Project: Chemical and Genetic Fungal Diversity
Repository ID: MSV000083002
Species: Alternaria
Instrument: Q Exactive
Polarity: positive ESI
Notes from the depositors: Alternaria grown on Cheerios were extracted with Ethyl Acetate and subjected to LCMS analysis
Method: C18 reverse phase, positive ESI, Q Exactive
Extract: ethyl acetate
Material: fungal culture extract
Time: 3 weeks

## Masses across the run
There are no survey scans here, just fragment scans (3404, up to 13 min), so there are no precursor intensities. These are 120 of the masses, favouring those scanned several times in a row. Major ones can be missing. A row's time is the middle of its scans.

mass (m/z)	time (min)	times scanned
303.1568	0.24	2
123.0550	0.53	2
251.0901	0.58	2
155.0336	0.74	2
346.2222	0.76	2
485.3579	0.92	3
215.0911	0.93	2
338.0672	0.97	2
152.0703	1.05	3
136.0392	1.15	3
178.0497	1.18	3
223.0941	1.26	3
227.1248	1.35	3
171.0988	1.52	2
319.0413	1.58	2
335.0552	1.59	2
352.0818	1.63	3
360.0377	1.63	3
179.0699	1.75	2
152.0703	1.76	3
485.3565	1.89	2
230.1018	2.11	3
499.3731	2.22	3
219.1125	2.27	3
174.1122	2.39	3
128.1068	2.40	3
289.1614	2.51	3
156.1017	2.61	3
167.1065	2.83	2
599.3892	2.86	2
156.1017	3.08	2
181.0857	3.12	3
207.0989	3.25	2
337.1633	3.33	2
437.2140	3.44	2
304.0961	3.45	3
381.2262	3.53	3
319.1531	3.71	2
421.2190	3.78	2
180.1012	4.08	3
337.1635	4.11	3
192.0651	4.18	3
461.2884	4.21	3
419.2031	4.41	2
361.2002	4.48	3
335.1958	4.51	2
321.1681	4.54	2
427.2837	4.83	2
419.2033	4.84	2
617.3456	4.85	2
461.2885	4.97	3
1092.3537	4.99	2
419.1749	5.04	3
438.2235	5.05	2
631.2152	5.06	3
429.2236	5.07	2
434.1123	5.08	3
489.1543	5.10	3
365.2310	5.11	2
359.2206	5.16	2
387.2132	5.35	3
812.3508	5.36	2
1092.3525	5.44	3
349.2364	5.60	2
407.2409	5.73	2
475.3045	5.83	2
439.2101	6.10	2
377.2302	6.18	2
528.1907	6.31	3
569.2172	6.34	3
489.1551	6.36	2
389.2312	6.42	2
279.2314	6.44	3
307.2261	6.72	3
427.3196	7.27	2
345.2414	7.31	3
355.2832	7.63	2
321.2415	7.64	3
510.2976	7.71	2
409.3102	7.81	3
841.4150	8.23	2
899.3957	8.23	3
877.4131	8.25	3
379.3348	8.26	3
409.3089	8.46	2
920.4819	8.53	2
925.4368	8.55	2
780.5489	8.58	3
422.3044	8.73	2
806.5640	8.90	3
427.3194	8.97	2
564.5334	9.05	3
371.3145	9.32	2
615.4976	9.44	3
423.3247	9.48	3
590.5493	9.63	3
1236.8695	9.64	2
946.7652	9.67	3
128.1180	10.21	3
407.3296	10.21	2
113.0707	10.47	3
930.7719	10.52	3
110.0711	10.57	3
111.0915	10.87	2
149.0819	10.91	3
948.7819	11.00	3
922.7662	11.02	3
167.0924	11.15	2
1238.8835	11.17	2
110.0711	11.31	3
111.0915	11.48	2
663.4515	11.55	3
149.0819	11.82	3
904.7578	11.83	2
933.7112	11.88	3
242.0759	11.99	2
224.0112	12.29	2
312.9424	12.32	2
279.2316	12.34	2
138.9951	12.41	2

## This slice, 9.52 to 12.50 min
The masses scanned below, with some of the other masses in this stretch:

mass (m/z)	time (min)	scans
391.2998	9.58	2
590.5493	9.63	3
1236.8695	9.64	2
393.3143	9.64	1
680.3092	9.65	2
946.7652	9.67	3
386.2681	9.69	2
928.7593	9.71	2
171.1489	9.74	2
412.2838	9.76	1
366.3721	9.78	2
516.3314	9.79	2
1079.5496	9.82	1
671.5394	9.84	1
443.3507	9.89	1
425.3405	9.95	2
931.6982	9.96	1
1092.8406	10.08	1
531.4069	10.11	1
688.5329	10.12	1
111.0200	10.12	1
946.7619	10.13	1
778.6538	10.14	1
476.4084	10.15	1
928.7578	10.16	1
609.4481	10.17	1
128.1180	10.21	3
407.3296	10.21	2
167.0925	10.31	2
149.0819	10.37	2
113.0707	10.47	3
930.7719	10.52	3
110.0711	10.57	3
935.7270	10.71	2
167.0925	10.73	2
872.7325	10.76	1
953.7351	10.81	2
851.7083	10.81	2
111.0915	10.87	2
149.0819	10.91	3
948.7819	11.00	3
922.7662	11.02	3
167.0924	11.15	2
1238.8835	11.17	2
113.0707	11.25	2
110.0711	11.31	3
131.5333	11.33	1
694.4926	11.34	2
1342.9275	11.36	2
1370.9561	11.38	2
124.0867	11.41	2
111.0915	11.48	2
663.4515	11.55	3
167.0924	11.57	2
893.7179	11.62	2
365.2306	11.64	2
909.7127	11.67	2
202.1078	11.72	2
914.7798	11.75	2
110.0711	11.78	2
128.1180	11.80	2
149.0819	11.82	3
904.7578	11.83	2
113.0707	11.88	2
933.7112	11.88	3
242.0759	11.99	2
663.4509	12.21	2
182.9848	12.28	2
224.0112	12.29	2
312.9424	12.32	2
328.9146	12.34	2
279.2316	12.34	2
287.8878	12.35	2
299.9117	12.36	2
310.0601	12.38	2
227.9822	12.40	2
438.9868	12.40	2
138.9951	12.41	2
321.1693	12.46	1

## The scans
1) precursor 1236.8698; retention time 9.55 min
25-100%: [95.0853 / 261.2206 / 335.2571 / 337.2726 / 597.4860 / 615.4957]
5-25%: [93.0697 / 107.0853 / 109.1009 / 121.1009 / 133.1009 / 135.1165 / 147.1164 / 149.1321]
By mass alone: 149.1321 C11H17+, 147.1164 C11H15+, 135.1165 C10H15+, 133.1009 C10H13+, 121.1009 C9H13+, 109.1009 C8H13+, 107.0853 C8H11+, 95.0853 C7H11+, 93.0697 C7H9+.

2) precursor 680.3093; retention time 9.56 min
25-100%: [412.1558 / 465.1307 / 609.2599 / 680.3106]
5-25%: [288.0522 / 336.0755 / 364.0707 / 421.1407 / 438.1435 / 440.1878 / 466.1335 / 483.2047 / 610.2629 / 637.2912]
Not annotated.

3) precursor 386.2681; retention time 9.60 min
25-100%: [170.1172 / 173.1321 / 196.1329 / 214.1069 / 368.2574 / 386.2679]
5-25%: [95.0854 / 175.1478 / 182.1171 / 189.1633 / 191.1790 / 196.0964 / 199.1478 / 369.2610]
Ion C24H36NO3+, likely [M+H]+ of C24H35NO3; structure open. Confidence 0.92.
Peaks:
  m/z 95.0854 C7H11+
  m/z 170.1172 C9H16NO2+
  m/z 173.1321 C13H17+
  m/z 175.1478 C13H19+
  m/z 182.1171 C10H16NO2+
  m/z 189.1633 C14H21+
  m/z 191.1790 C14H23+
  m/z 196.0964 C10H14NO3+
  m/z 196.1329 C11H18NO2+
  m/z 199.1478 C15H19+
  m/z 368.2574 C24H34NO2+ (H2O lost)
  m/z 386.2679 C24H36NO3+ precursor

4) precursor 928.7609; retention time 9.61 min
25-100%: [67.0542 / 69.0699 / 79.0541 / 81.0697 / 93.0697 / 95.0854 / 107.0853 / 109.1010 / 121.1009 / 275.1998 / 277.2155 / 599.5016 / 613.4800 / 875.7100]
Best ion formula, uncertain: C57H102NO8+.
Peaks:
  m/z 67.0542 C5H7+
  m/z 69.0699 C5H9+
  m/z 79.0541 C6H7+
  m/z 81.0697 C6H9+
  m/z 93.0697 C7H9+
  m/z 95.0854 C7H11+
  m/z 107.0853 C8H11+
  m/z 109.1010 C8H13+
  m/z 121.1009 C9H13+
  m/z 275.1998 C18H27O2+
  m/z 277.2155 C18H29O2+
  m/z 599.5016 C39H67O4+
  m/z 613.4800 C39H65O5+
  m/z 875.7100 C57H95O6+ (2 H2O + NH3 lost)

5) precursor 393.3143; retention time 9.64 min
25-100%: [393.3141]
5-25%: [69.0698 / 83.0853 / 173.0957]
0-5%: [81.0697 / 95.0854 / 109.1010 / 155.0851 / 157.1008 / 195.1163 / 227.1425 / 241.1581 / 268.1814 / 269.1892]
Ion formula C28H41O+; adduct and structure open. Confidence 0.98.
Peaks:
  m/z 69.0698 C5H9+
  m/z 81.0697 C6H9+
  m/z 83.0853 C6H11+
  m/z 95.0854 C7H11+
  m/z 109.1010 C8H13+
  m/z 155.0851 C12H11+
  m/z 157.1008 C12H13+
  m/z 173.0957 C12H13O+
  m/z 195.1163 C15H15+
  m/z 227.1425 C16H19O+
  m/z 241.1581 C17H21O+
  m/z 268.1814 C19H24O+•
  m/z 269.1892 C19H25O+
  m/z 393.3141 C28H41O+ precursor

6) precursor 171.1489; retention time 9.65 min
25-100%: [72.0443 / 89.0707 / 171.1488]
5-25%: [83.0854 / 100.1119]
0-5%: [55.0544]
Ion C9H19N2O+, likely [M+H]+ of C9H18N2O; structure open. Confidence 0.89.
Peaks:
  m/z 55.0544 C4H7+
  m/z 72.0443 C3H6NO+ (C6H13N lost)
  m/z 83.0854 C6H11+ (C3H8N2O lost)
  m/z 89.0707 C3H9N2O+ (C6H10 lost)
  m/z 100.1119 C6H14N+ (C3H5NO lost)
  m/z 171.1488 C9H19N2O+ precursor
Structure candidates for C9H18N2O [M+H]+, most likely first:
  28% 3-Cyclohexyl-1,1-dimethylurea, CN(C)C(=O)NC1CCCCC1
  72% something else

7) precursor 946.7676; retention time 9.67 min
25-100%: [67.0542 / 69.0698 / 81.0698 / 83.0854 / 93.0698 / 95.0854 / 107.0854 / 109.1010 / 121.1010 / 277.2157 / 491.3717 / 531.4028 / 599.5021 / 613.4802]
Best ion formula, uncertain: C57H104NO9+.
Peaks:
  m/z 67.0542 C5H7+
  m/z 69.0698 C5H9+
  m/z 81.0698 C6H9+
  m/z 83.0854 C6H11+
  m/z 93.0698 C7H9+
  m/z 95.0854 C7H11+
  m/z 107.0854 C8H11+
  m/z 109.1010 C8H13+
  m/z 121.1010 C9H13+
  m/z 277.2157 C18H29O2+
  m/z 491.3717 C30H51O5+
  m/z 531.4028 C33H55O5+
  m/z 599.5021 C39H67O4+
  m/z 613.4802 C39H65O5+

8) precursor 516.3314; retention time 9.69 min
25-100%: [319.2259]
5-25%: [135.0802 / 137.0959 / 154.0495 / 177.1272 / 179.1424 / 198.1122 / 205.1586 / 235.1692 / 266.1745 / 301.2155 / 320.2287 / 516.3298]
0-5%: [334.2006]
Best ion formula, uncertain: C30H46NO6+. Confidence 0.90.
Peaks:
  m/z 135.0802 C9H11O+
  m/z 137.0959 C9H13O+
  m/z 154.0495 C7H8NO3+
  m/z 177.1272 C12H17O+
  m/z 179.1424 C12H19O+
  m/z 198.1122 C10H16NO3+
  m/z 205.1586 C14H21O+
  m/z 235.1692 C15H23O2+
  m/z 266.1745 C15H24NO3+
  m/z 301.2155 C20H29O2+
  m/z 319.2259 C20H31O3+
  m/z 334.2006 C19H28NO4+
  m/z 516.3298 C30H46NO6+ precursor

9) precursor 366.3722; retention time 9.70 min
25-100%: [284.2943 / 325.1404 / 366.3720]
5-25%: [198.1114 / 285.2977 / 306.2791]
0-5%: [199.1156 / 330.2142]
Best ion formula, uncertain: C24H48NO+. Confidence 0.68.
Peaks:
  m/z 284.2943 C18H38NO+ (C6H10 lost)
  m/z 366.3720 C24H48NO+ precursor

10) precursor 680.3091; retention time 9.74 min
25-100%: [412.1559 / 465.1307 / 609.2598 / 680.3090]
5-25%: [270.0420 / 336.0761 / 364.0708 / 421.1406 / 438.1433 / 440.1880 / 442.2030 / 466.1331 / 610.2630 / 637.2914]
Not annotated.

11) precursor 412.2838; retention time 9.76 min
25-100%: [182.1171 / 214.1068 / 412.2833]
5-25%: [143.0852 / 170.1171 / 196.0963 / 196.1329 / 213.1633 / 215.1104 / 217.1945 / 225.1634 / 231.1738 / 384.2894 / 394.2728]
Ion formula C26H38NO3+; adduct and structure open. Confidence 0.99.
Peaks:
  m/z 143.0852 C11H11+
  m/z 170.1171 C9H16NO2+
  m/z 182.1171 C10H16NO2+
  m/z 196.0963 C10H14NO3+
  m/z 196.1329 C11H18NO2+
  m/z 213.1633 C16H21+
  m/z 217.1945 C16H25+
  m/z 225.1634 C17H21+
  m/z 231.1738 C16H23O+
  m/z 384.2894 C25H38NO2+ (CO lost)
  m/z 394.2728 C26H36NO2+ (H2O lost)
  m/z 412.2833 C26H38NO3+ precursor

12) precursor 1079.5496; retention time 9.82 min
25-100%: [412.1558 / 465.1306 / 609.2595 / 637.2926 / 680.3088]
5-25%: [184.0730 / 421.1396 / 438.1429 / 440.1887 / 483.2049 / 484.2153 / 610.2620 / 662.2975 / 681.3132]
No annotation.

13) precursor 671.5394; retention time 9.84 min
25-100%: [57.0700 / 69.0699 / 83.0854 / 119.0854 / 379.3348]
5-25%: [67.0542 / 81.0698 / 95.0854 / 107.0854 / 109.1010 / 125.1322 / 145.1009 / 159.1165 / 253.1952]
Formula candidates: C46H71O3+ 0.30. By mass alone: 159.1165 C12H15+, 145.1009 C11H13+, 125.1322 C9H17+, 119.0854 C9H11+, 109.1010 C8H13+, 107.0854 C8H11+, 95.0854 C7H11+, 83.0854 C6H11+, 81.0698 C6H9+, 69.0699 C5H9+, 67.0542 C5H7+, 57.0700 C4H9+.

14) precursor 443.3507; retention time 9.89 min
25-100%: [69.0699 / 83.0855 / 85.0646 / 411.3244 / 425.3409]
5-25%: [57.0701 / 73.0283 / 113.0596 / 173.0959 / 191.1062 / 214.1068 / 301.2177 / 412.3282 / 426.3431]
Ion formula C29H47O3+; adduct and structure open. Confidence 1.00.
Peaks:
  m/z 57.0701 C4H9+
  m/z 69.0699 C5H9+
  m/z 73.0283 C3H5O2+
  m/z 83.0855 C6H11+
  m/z 85.0646 C5H9O+
  m/z 113.0596 C6H9O2+
  m/z 173.0959 C12H13O+
  m/z 191.1062 C12H15O2+
  m/z 411.3244 C28H43O2+ (CH4O lost)
  m/z 425.3409 C29H45O2+ (H2O lost)

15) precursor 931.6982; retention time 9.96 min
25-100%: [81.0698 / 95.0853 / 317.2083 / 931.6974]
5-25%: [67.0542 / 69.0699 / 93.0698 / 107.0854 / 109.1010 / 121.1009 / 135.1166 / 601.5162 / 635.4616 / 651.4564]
Best ion formula, uncertain: C57H96NaO8+. Confidence 0.78.
Peaks:
  m/z 67.0542 C5H7+
  m/z 69.0699 C5H9+
  m/z 81.0698 C6H9+
  m/z 93.0698 C7H9+
  m/z 95.0853 C7H11+
  m/z 107.0854 C8H11+
  m/z 109.1010 C8H13+
  m/z 121.1009 C9H13+
  m/z 135.1166 C10H15+
  m/z 317.2083 C18H30NaO3+
  m/z 635.4616 C39H64NaO5+
  m/z 651.4564 C39H64NaO6+
  m/z 931.6974 C57H96NaO8+ precursor

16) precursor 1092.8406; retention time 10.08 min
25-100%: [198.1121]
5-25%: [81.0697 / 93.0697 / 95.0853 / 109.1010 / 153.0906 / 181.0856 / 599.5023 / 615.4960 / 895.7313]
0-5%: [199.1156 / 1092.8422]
By mass alone: 109.1010 C8H13+, 95.0853 C7H11+, 93.0697 C7H9+, 81.0697 C6H9+.

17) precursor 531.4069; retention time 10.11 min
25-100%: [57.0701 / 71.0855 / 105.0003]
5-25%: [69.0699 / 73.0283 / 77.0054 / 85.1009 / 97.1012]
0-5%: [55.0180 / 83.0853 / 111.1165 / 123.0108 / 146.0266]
[M+H]+ of C30H58O5S; probably CCCCCCCCCCCCOC(=O)CCSCCC(=O)OCCCCCCC(O)CCCCC or a near isomer. Confidence 0.87.
Peaks:
  m/z 55.0180 C3H3O+
  m/z 57.0701 C4H9+
  m/z 69.0699 C5H9+
  m/z 71.0855 C5H11+
  m/z 73.0283 C3H5O2+
  m/z 77.0054 C2H5OS+
  m/z 83.0853 C6H11+
  m/z 85.1009 C6H13+
  m/z 97.1012 C7H13+
  m/z 105.0003 C3H5O2S+
  m/z 111.1165 C8H15+
  m/z 123.0108 C3H7O3S+

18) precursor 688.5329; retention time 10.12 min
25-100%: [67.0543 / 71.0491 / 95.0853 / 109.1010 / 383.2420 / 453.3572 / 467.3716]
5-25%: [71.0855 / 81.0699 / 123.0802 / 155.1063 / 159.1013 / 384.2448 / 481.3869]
By mass alone: 159.1013 C8H15O3+, 155.1063 C9H15O2+, 123.0802 C8H11O+, 109.1010 C8H13+, 95.0853 C7H11+, 81.0699 C6H9+, 71.0855 C5H11+, 71.0491 C4H7O+, 67.0543 C5H7+.

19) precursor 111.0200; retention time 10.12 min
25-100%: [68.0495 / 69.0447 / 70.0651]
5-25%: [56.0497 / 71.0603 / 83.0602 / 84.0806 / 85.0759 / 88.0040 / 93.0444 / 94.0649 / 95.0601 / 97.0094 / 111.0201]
Not annotated.

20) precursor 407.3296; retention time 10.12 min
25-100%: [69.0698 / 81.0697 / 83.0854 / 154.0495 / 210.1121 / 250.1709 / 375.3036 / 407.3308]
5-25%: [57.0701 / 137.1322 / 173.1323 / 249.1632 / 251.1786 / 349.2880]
Ion formula C29H43O+; adduct and structure open. Confidence 0.97.
Peaks:
  m/z 57.0701 C4H9+
  m/z 69.0698 C5H9+
  m/z 81.0697 C6H9+
  m/z 83.0854 C6H11+
  m/z 137.1322 C10H17+
  m/z 173.1323 C13H17+
  m/z 249.1632 C19H21+
  m/z 250.1709 C19H22+•
  m/z 251.1786 C19H23+
  m/z 349.2880 C26H37+ (C3H6O lost)
  m/z 375.3036 C28H39+ (CH4O lost)
  m/z 407.3308 C29H43O+ precursor
Structure candidates for C29H46O3 [M+H-2H2O]+, most likely first:
  22% COC1C=C2C(=CCC3(C)C2CCC3C(C)C=CC(C)C(C)C)C2(C)CCC(O)CC12O
  8% COC1C2=C3CCC(C(C)C=CC(C)C(C)C)C3(C)CCC2C2(C)CCC(O)CC23OC13
  70% something else

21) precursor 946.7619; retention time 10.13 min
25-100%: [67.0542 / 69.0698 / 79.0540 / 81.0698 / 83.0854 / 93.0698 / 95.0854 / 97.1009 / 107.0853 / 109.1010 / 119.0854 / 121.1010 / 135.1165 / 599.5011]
By mass alone: 135.1165 C10H15+, 121.1010 C9H13+, 119.0854 C9H11+, 109.1010 C8H13+, 107.0853 C8H11+, 97.1009 C7H13+, 95.0854 C7H11+, 93.0698 C7H9+, 83.0854 C6H11+, 81.0698 C6H9+, 79.0540 C6H7+, 69.0698 C5H9+, 67.0542 C5H7+.

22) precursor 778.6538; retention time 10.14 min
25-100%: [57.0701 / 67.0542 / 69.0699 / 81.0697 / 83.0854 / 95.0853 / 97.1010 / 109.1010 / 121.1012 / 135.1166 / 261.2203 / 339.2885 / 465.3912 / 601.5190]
Best ion formula, uncertain: C47H88NO7+.
Peaks:
  m/z 57.0701 C4H9+
  m/z 67.0542 C5H7+
  m/z 69.0699 C5H9+
  m/z 81.0697 C6H9+
  m/z 83.0854 C6H11+
  m/z 95.0853 C7H11+
  m/z 97.1010 C7H13+
  m/z 109.1010 C8H13+
  m/z 121.1012 C9H13+
  m/z 135.1166 C10H15+
  m/z 261.2203 C18H29O+
  m/z 339.2885 C21H39O3+
  m/z 601.5190 C39H69O4+

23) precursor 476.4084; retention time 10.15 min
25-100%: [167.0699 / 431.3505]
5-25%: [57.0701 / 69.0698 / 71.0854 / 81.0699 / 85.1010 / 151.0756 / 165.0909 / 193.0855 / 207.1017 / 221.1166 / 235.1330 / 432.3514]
Best ion formula, uncertain: C30H54NO3+. The call may need more than this one scan. Confidence 0.57.
Peaks:
  m/z 57.0701 C4H9+
  m/z 69.0698 C5H9+
  m/z 71.0854 C5H11+
  m/z 81.0699 C6H9+
  m/z 85.1010 C6H13+
  m/z 151.0756 C9H11O2+
  m/z 165.0909 C10H13O2+
  m/z 167.0699 C9H11O3+
  m/z 193.0855 C11H13O3+
  m/z 207.1017 C12H15O3+
  m/z 221.1166 C13H17O3+
  m/z 235.1330 C14H19O3+
  m/z 431.3505 C28H47O3+ (C2H7N lost)

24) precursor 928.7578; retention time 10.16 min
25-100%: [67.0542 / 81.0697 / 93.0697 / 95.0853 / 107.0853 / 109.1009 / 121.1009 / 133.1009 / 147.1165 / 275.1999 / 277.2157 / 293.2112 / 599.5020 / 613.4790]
Best ion formula, uncertain: C57H102NO8+.
Peaks:
  m/z 67.0542 C5H7+
  m/z 81.0697 C6H9+
  m/z 93.0697 C7H9+
  m/z 95.0853 C7H11+
  m/z 107.0853 C8H11+
  m/z 109.1009 C8H13+
  m/z 121.1009 C9H13+
  m/z 133.1009 C10H13+
  m/z 147.1165 C11H15+
  m/z 275.1999 C18H27O2+
  m/z 277.2157 C18H29O2+
  m/z 293.2112 C18H29O3+
  m/z 599.5020 C39H67O4+

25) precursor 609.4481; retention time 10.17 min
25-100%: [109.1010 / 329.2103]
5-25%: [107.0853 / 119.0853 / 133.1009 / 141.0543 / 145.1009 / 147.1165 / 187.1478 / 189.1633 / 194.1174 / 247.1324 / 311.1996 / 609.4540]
Best ion formula, uncertain: C39H61O5+. A better scan would help confirm this. Confidence 0.57.
Peaks:
  m/z 107.0853 C8H11+
  m/z 109.1010 C8H13+
  m/z 119.0853 C9H11+
  m/z 133.1009 C10H13+
  m/z 141.0543 C7H9O3+
  m/z 145.1009 C11H13+
  m/z 147.1165 C11H15+
  m/z 187.1478 C14H19+
  m/z 189.1633 C14H21+
  m/z 247.1324 C15H19O3+
  m/z 311.1996 C21H27O2+
  m/z 329.2103 C21H29O3+
  m/z 609.4540 C39H61O5+ precursor

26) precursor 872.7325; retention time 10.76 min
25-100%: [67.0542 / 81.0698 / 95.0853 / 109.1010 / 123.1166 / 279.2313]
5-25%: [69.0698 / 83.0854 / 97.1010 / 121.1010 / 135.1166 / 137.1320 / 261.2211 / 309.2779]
Best ion formula, uncertain: C54H98NO7+. This ion alone may not settle the call. Confidence 0.74.
Peaks:
  m/z 67.0542 C5H7+
  m/z 69.0698 C5H9+
  m/z 81.0698 C6H9+
  m/z 83.0854 C6H11+
  m/z 95.0853 C7H11+
  m/z 97.1010 C7H13+
  m/z 109.1010 C8H13+
  m/z 121.1010 C9H13+
  m/z 123.1166 C9H15+
  m/z 135.1166 C10H15+
  m/z 137.1320 C10H17+
  m/z 261.2211 C18H29O+
  m/z 279.2313 C18H31O2+
  m/z 309.2779 C20H37O2+

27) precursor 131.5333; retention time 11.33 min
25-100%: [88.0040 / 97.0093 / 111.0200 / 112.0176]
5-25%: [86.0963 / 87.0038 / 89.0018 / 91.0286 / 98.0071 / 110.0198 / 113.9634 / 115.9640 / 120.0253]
No confident match or formula.

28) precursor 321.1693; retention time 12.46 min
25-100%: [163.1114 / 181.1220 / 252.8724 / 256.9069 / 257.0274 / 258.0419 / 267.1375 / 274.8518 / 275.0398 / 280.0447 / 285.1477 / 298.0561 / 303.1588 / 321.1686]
Best ion formula, uncertain: C18H25O5+. A better scan would help confirm this. Much of the strong signal is not assigned to this ion.

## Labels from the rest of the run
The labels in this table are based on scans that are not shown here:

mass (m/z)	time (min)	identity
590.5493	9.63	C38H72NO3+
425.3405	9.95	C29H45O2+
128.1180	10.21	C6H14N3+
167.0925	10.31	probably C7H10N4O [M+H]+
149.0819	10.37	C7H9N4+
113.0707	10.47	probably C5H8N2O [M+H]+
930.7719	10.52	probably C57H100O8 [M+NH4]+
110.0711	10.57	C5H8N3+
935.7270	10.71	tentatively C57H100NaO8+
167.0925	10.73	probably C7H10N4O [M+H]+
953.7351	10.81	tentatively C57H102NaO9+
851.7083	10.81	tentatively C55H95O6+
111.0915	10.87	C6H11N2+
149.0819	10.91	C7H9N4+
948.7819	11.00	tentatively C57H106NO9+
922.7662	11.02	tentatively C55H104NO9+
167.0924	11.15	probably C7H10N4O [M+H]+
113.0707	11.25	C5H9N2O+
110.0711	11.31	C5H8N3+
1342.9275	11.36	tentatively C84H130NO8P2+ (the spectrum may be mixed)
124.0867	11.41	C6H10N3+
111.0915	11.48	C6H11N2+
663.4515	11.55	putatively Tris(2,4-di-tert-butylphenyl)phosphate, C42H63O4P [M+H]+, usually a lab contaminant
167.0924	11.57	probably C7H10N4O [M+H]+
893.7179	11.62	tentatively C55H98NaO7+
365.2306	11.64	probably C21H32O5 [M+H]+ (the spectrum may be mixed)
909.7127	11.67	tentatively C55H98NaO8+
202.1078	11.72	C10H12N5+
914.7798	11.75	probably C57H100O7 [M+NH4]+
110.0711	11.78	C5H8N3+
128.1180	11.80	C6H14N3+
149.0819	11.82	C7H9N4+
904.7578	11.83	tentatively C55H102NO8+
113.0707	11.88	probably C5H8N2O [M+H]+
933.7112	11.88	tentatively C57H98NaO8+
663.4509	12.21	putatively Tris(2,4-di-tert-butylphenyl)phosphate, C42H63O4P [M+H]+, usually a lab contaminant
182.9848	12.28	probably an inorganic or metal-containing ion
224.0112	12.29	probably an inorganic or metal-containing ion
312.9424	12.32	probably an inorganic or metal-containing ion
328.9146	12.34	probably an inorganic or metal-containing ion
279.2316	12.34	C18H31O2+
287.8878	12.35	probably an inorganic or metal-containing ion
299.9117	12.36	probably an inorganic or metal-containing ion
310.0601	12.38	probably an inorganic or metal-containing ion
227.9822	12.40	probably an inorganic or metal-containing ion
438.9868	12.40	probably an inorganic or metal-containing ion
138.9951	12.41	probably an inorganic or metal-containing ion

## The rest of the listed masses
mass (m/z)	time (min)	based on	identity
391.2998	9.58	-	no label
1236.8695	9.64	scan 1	no label
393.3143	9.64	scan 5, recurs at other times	C28H41O+ (perhaps background, or a peak's tail)
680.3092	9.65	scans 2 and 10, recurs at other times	no label (perhaps background, or a peak's tail)
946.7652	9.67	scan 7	tentatively C57H104NO9+
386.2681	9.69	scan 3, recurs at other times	probably C24H35NO3 [M+H]+ (perhaps background, or a peak's tail)
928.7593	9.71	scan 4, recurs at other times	tentatively C57H102NO8+ (perhaps background, or a peak's tail)
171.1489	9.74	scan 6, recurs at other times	probably C9H18N2O [M+H]+ (perhaps background, or a peak's tail)
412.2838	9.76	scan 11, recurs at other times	C26H38NO3+ (perhaps background, or a peak's tail)
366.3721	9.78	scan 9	tentatively C24H48NO+
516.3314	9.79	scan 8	tentatively C30H46NO6+
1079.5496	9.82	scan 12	no label
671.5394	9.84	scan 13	no label
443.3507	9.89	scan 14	C29H47O3+
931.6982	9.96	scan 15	tentatively C57H96NaO8+
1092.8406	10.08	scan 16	no label
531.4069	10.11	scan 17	likely CCCCCCCCCCCCOC(=O)CCSCCC(=O)OCCCCCCC(O)CCCCC or an isomer, C30H58O5S [M+H]+, usually a lab contaminant
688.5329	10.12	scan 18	no label
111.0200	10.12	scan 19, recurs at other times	no label (perhaps background, or a peak's tail)
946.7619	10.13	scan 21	no label
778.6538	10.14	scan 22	tentatively C47H88NO7+
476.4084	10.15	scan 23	tentatively C30H54NO3+
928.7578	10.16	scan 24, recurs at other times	tentatively C57H102NO8+ (perhaps background, or a peak's tail)
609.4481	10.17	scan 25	tentatively C39H61O5+
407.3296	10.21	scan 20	C29H43O+
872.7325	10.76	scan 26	tentatively C54H98NO7+
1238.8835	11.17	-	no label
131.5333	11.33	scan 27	no label
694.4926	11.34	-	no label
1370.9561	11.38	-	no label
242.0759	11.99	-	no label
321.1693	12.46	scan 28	tentatively C18H25O5+ (the spectrum may be mixed)